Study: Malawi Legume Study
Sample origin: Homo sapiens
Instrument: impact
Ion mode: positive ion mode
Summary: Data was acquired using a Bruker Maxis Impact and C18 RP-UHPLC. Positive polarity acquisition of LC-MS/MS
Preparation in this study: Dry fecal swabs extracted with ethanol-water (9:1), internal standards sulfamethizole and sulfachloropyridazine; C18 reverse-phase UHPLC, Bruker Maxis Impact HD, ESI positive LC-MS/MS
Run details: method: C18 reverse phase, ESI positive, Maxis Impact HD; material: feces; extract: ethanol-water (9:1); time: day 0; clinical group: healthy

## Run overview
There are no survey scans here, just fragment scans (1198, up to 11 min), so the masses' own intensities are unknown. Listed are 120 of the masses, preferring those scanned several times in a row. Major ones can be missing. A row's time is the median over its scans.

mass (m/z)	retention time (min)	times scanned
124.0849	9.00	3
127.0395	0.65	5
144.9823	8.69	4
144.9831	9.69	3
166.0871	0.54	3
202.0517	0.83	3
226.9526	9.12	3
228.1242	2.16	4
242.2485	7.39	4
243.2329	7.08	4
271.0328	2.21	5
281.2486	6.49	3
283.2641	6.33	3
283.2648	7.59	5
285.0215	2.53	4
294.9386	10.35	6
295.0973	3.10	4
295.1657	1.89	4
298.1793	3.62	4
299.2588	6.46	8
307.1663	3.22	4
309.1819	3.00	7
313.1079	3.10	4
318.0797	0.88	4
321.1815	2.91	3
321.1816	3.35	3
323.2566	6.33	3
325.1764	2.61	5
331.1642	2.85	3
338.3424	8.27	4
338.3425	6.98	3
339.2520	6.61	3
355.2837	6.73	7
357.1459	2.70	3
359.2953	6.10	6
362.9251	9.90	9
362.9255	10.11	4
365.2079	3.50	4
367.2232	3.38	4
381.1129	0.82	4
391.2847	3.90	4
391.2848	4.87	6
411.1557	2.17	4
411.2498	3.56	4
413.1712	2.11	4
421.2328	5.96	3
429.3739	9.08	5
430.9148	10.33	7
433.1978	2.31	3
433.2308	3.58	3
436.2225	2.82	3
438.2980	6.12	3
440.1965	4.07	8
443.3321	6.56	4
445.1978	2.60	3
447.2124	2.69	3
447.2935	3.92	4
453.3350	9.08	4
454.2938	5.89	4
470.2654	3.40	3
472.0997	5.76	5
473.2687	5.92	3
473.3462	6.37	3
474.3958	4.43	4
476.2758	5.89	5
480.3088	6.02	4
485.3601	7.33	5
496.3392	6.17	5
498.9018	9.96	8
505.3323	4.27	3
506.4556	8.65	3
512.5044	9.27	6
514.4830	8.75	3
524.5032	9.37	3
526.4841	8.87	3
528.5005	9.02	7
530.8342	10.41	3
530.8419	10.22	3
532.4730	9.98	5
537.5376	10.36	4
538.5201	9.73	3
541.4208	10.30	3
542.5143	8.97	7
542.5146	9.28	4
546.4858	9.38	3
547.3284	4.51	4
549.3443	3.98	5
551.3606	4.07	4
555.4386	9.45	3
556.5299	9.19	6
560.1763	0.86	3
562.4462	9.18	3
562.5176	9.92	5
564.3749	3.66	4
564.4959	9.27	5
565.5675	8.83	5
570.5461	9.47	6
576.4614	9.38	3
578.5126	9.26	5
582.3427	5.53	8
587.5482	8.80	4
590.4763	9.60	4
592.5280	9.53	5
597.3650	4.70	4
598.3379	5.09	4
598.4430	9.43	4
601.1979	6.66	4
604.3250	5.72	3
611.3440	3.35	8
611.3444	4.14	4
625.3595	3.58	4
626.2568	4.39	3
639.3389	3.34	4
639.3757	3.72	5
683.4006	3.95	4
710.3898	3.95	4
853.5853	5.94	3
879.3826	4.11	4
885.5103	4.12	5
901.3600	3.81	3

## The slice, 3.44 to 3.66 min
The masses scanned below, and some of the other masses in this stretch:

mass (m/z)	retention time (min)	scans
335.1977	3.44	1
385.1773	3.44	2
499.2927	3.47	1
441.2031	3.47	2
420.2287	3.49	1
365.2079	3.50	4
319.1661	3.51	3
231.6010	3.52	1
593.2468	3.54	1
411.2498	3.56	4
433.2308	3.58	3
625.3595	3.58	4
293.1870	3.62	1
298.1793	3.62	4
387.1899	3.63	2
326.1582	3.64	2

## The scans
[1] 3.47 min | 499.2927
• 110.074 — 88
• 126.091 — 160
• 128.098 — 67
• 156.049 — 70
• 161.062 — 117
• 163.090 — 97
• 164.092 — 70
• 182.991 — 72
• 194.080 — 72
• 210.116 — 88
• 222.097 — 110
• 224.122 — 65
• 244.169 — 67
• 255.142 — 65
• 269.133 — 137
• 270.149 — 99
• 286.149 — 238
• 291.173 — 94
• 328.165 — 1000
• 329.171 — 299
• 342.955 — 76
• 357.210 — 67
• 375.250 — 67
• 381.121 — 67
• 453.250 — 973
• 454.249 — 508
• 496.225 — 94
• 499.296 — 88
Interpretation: Losses from the precursor: C2H6O to 453.250. Formula: undetermined. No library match.

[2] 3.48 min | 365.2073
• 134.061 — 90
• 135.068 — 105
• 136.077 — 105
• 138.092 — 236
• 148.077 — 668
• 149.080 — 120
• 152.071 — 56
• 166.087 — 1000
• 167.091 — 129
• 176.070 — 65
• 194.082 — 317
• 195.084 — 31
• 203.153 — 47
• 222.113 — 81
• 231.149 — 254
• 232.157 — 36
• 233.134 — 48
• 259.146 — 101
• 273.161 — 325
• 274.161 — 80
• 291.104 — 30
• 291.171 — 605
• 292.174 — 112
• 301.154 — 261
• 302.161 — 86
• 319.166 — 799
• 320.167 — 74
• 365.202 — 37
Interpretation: Ion formula probably C19H29N2O5+. Confidence 0.75.
Fragment ions: 134.061 = C8H8NO+ | 136.077 = C8H10NO+ | 138.092 = C8H12NO+ | 148.077 = C9H10NO+ | 152.071 = C8H10NO2+ | 166.087 = C9H12NO2+ | 176.070 = C10H10NO2+ | 194.082 = C10H12NO3+ | 222.113 = C12H16NO3+ | 231.149 = C14H19N2O+ | 233.134 = C18H17+ | 259.146 = C15H19N2O2+ | 273.161 = C16H21N2O2+ | 291.171 = C16H23N2O3+ | 301.154 = C17H21N2O3+ | 319.166 = C17H23N2O4+

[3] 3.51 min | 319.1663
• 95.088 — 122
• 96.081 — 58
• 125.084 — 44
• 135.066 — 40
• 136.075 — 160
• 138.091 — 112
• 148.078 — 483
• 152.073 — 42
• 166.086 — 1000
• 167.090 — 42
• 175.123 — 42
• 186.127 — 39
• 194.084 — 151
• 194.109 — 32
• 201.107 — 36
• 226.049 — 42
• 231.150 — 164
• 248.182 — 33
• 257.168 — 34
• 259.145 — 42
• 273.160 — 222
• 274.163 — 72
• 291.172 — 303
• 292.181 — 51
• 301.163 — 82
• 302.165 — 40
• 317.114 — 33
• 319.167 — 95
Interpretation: Likely formula C17H22N2O4 ([M+H]+, ion C17H23N2O4+). Confidence 0.88.
Fragment ions: 96.081 = C6H10N+ | 136.075 = C8H10NO+ | 138.091 = C8H12NO+ | 166.086 = C9H12NO2+ | 175.123 = C11H15N2+ | 231.150 = C14H19N2O+ | 259.145 = C15H19N2O2+ | 273.160 = C16H21N2O2+ | 291.172 = C16H23N2O3+ | 319.167 = C17H23N2O4+ (precursor)

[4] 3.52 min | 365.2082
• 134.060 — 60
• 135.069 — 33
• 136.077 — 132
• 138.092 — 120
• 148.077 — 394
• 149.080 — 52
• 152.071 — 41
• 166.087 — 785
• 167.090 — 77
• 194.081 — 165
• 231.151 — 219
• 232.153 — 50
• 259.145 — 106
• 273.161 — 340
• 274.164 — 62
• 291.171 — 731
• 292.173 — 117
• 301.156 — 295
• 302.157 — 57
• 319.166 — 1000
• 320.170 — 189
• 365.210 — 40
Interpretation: Ion formula probably C19H29N2O5+. Confidence 0.75.
Fragment ions: 134.060 = C8H8NO+ | 136.077 = C8H10NO+ | 138.092 = C8H12NO+ | 148.077 = C9H10NO+ | 152.071 = C8H10NO2+ | 166.087 = C9H12NO2+ | 194.081 = C10H12NO3+ | 231.151 = C14H19N2O+ | 259.145 = C15H19N2O2+ | 273.161 = C16H21N2O2+ | 291.171 = C16H23N2O3+ | 301.156 = C17H21N2O3+ | 319.166 = C17H23N2O4+ | 365.210 = C19H29N2O5+ (precursor)

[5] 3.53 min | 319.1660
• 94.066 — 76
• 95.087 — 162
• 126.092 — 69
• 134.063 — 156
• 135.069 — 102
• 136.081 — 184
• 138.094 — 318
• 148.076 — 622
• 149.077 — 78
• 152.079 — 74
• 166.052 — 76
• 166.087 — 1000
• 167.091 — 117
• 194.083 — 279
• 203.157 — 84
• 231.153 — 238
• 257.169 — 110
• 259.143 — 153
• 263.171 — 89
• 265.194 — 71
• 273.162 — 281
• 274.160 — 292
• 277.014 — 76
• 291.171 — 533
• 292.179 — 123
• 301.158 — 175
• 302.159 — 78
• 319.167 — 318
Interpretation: Likely formula C17H22N2O4 ([M+H]+, ion C17H23N2O4+). This scan alone may not settle the call. Confidence 0.75.
Fragment ions: 94.066 = C6H8N+ | 126.092 = C7H12NO+ | 148.076 = C9H10NO+ | 166.087 = C9H12NO2+ | 194.083 = C10H12NO3+ | 259.143 = C15H19N2O2+ | 273.162 = C16H21N2O2+ | 291.171 = C16H23N2O3+ | 319.167 = C17H23N2O4+ (precursor)
Structure candidates for C17H22N2O4 [M+H]+, most likely first: CCc1c(Cc2[nH]c(C(=O)O)c(C)c2CC)[nH]c(C(=O)O)c1C: 0.22 | none of these: 0.78

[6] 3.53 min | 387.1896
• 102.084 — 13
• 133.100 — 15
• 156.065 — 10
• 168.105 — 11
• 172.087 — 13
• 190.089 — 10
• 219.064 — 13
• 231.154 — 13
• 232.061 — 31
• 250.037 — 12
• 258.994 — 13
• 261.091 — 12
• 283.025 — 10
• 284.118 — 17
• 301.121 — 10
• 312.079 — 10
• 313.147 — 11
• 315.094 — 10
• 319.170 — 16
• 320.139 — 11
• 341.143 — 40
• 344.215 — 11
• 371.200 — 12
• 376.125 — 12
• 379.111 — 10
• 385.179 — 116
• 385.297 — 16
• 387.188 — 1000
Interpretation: Ion formula probably C19H28N2NaO5+. This ion alone may not settle the call.

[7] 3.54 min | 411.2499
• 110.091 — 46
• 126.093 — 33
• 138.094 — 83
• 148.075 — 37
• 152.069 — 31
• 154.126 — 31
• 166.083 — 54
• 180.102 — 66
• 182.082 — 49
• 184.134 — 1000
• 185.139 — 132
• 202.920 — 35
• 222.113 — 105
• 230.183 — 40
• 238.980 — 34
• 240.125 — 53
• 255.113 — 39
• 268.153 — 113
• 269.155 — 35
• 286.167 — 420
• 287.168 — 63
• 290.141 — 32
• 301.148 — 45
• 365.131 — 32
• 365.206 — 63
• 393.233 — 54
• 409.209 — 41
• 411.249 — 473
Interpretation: Likely formula C21H34N2O6 ([M+H]+, ion C21H35N2O6+). This scan alone may not settle the call. Confidence 0.83.
Fragment ions: 180.102 = C10H14NO2+ | 182.082 = C9H12NO3+ | 184.134 = C10H18NO2+ | 222.113 = C12H16NO3+ | 240.125 = C12H18NO4+ | 268.153 = C14H22NO4+ | 286.167 = C14H24NO5+ | 365.206 = C19H29N2O5+ | 411.249 = C21H35N2O6+ (precursor)

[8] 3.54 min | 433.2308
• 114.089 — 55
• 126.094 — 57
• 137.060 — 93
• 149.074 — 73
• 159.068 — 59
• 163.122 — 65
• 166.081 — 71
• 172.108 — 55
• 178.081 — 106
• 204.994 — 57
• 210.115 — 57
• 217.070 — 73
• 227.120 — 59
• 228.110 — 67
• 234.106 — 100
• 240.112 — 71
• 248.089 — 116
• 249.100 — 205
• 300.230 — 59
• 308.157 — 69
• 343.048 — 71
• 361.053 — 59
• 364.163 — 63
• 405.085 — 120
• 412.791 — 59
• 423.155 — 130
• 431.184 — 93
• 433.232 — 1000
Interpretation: Elutes with scan 7, and together they fit one molecule, C21H34N2O6, as [M+H]+ there and [M+Na]+ here. The ion is then C21H34N2NaO6+.

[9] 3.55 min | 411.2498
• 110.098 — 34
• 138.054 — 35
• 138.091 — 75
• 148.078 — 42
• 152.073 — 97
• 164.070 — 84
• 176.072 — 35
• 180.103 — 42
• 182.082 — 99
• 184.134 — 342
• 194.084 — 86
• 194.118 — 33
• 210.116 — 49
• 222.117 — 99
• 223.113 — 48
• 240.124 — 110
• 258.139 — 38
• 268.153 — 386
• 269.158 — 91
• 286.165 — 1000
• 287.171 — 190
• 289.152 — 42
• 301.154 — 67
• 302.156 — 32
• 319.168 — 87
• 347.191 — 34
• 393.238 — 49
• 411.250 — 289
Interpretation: Ion formula probably C21H35N2O6+. Confidence 0.59.
Fragment ions: 138.091 = C8H12NO+ | 164.070 = C9H10NO2+ | 180.103 = C10H14NO2+ | 182.082 = C9H12NO3+ | 184.134 = C10H18NO2+ | 223.113 = C16H15O+ | 240.124 = C12H18NO4+ | 268.153 = C14H22NO4+ | 286.165 = C14H24NO5+ | 393.238 = C21H33N2O5+ | 411.250 = C21H35N2O6+ (precursor)

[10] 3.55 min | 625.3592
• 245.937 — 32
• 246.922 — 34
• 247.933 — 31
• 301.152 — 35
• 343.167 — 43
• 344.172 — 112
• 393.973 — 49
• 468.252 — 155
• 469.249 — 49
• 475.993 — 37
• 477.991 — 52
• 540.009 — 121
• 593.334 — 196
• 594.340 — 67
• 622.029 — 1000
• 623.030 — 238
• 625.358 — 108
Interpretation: The ion is C34H49N4O7+. This scan alone may not settle the call. Much of the strong signal is not assigned to this ion.

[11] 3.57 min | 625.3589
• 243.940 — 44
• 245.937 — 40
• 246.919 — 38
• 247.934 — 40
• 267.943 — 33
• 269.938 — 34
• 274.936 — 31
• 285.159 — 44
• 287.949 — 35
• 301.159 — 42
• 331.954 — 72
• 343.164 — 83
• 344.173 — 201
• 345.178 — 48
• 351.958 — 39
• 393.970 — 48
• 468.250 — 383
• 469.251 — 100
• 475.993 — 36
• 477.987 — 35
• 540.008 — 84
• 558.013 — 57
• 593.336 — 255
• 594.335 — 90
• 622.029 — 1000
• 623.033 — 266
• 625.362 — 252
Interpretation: The ion is C34H49N4O7+. This scan alone may not settle the call. Much of the strong signal is not assigned to this ion.

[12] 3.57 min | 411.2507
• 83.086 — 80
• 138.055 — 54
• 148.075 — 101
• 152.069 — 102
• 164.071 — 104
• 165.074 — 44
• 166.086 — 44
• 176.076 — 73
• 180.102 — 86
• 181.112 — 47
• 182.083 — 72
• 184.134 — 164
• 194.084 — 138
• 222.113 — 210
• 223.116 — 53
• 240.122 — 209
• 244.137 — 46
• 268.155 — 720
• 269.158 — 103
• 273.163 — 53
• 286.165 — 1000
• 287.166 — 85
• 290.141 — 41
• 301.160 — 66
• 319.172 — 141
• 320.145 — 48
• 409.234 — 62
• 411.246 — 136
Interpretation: Ion formula probably C21H35N2O6+. Confidence 0.59.
Fragment ions: 83.086 = C6H11+ | 138.055 = C7H8NO2+ | 148.075 = C9H10NO+ | 164.071 = C9H10NO2+ | 166.086 = C9H12NO2+ | 180.102 = C10H14NO2+ | 184.134 = C10H18NO2+ | 222.113 = C12H16NO3+ | 240.122 = C12H18NO4+ | 268.155 = C14H22NO4+ | 286.165 = C14H24NO5+ | 411.246 = C21H35N2O6+ (precursor)

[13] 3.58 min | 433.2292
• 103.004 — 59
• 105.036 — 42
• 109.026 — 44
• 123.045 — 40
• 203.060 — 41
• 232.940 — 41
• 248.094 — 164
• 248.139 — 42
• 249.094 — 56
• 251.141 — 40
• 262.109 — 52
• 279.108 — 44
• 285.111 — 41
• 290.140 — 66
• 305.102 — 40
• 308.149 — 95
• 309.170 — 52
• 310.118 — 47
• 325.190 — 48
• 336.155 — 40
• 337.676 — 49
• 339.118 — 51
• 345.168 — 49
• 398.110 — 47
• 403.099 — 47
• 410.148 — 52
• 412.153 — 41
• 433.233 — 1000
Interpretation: Comes out with scan 7, and the two masses fit one molecule, C21H34N2O6, as [M+H]+ there and [M+Na]+ here. So this ion is probably C21H34N2NaO6+.
Fragment ions: 109.026 = C4H6NaO2+ | 123.045 = C7H7O2+ | 248.094 = C13H14NO4+ | 262.109 = C14H16NO4+ | 285.111 = C15H18NaO4+ | 290.140 = C16H20NO4+ | 305.102 = C14H18NaO6+ | 309.170 = C17H25O5+ | 433.233 = C21H34N2NaO6+ (precursor)

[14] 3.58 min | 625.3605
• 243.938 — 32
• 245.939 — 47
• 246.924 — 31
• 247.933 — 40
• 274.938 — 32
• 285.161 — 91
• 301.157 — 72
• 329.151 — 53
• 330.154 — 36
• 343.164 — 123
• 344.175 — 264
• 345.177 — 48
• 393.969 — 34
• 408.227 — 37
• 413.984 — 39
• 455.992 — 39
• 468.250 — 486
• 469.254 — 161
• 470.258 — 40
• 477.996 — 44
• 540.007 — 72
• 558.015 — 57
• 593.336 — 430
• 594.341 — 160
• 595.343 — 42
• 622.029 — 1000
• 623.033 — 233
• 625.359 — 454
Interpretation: Likely formula C34H48N4O7 ([M+H]+, ion C34H49N4O7+). Confidence 0.91. Class: Tetrapyrroles and derivatives.
Fragment ions: 285.161 = C17H21N2O2+ | 344.175 = C22H22N3O+ | 593.336 = C33H45N4O6+ | 625.359 = C34H49N4O7+ (precursor)

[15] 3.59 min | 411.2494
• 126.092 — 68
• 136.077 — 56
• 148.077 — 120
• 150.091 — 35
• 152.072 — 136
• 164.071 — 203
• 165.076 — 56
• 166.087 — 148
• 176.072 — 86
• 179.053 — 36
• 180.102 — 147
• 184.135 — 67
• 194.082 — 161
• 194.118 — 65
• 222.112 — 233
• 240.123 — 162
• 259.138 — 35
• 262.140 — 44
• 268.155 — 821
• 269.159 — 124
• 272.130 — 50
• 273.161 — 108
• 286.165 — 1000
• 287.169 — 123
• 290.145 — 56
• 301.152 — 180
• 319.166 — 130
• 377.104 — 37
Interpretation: Likely formula C21H34N2O6 ([M+H]+, ion C21H35N2O6+). Confidence 0.88.
Fragment ions: 126.092 = C7H12NO+ | 152.072 = C8H10NO2+ | 164.071 = C9H10NO2+ | 166.087 = C9H12NO2+ | 180.102 = C10H14NO2+ | 184.135 = C10H18NO2+ | 194.082 = C10H12NO3+ | 194.118 = C11H16NO2+ | 222.112 = C12H16NO3+ | 240.123 = C12H18NO4+ | 268.155 = C14H22NO4+ | 286.165 = C14H24NO5+

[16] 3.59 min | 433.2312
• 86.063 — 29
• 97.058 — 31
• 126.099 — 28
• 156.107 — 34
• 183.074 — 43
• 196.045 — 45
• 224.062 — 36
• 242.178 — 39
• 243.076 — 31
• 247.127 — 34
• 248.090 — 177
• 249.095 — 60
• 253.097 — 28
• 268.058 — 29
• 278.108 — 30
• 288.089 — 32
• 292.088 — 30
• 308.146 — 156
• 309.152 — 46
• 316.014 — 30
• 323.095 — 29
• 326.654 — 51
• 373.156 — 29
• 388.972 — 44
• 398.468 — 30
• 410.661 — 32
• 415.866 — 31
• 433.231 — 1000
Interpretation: Comes out with scan 7, and the two masses fit one molecule, C21H34N2O6, as [M+H]+ there and [M+Na]+ here. The ion is then C21H34N2NaO6+.

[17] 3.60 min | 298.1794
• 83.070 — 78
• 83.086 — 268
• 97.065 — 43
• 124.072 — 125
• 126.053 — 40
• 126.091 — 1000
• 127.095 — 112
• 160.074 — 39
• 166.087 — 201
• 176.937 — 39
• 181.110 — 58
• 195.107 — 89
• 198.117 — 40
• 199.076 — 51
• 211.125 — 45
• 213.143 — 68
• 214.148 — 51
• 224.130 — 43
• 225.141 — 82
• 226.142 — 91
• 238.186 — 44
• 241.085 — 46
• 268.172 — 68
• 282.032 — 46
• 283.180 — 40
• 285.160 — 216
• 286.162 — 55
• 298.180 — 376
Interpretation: Ion formula probably C19H24NO2+. This scan alone may not settle the call. Confidence 0.71.
Fragment ions: 83.086 = C6H11+ | 97.065 = C6H9O+ | 126.091 = C7H12NO+ | 166.087 = C9H12NO2+ | 199.076 = C13H11O2+ | 268.172 = C18H22NO+ | 298.180 = C19H24NO2+ (precursor)

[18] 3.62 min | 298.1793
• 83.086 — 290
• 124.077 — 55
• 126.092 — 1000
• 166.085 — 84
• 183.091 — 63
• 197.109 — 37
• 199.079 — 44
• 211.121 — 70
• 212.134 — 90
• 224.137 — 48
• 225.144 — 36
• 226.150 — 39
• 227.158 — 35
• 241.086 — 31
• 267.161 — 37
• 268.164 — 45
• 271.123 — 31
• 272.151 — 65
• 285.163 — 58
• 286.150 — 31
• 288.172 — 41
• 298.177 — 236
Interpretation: Ion formula probably C19H24NO2+. This scan alone may not settle the call. Confidence 0.69.
Fragment ions: 83.086 = C6H11+ | 124.077 = C7H10NO+ | 126.092 = C7H12NO+ | 298.177 = C19H24NO2+ (precursor)

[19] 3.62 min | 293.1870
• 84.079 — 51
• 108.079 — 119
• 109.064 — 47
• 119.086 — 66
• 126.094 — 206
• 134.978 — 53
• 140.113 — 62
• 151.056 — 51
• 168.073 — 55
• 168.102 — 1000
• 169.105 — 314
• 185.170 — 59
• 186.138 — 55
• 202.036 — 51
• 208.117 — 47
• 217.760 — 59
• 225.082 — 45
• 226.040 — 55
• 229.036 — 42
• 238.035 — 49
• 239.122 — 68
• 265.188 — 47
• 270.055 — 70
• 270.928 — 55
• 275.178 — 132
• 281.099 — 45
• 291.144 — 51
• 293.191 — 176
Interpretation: Likely formula C16H24N2O3 ([M+H]+, ion C16H25N2O3+). Confidence 0.83.
Fragment ions: 109.064 = C7H9O+ | 119.086 = C9H11+ | 168.102 = C9H14NO2+

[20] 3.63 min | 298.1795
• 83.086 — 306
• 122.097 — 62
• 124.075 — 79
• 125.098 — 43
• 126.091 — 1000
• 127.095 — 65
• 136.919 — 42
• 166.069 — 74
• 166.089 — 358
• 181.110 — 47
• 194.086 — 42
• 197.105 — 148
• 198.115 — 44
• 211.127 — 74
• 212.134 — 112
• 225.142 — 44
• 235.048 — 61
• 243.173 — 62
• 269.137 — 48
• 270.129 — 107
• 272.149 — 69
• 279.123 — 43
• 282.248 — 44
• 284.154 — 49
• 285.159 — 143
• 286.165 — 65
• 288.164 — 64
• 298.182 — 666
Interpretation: Ion formula probably C19H24NO2+. This scan alone may not settle the call. Confidence 0.65.
Fragment ions: 83.086 = C6H11+ | 122.097 = C8H12N+ | 124.075 = C7H10NO+ | 126.091 = C7H12NO+ | 243.173 = C17H23O+ | 298.182 = C19H24NO2+ (precursor)

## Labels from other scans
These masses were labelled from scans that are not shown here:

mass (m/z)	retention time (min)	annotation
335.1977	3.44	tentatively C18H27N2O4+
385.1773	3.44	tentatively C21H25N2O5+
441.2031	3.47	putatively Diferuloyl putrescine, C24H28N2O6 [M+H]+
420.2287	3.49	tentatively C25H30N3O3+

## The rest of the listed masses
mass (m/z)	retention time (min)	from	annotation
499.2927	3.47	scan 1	unknown
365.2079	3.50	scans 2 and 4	tentatively C19H29N2O5+
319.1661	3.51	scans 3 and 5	probably C17H22N2O4 [M+H]+
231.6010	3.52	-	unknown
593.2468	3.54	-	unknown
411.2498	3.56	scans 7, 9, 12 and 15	probably C21H34N2O6 [M+H]+
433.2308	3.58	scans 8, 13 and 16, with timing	probably [M+Na]+ of the molecule that gives 411.2498 (C21H34N2O6)
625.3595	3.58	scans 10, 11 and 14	probably C34H48N4O7 [M+H]+
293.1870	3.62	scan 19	probably C16H24N2O3 [M+H]+
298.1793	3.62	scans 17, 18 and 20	tentatively C19H24NO2+
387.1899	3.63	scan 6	tentatively C19H28N2NaO5+
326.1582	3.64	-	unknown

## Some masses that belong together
- At 3.56 min, 2 masses probably come from one molecule, C21H34N2O6: 411.2498 [M+H]+ and 433.2308 [M+Na]+.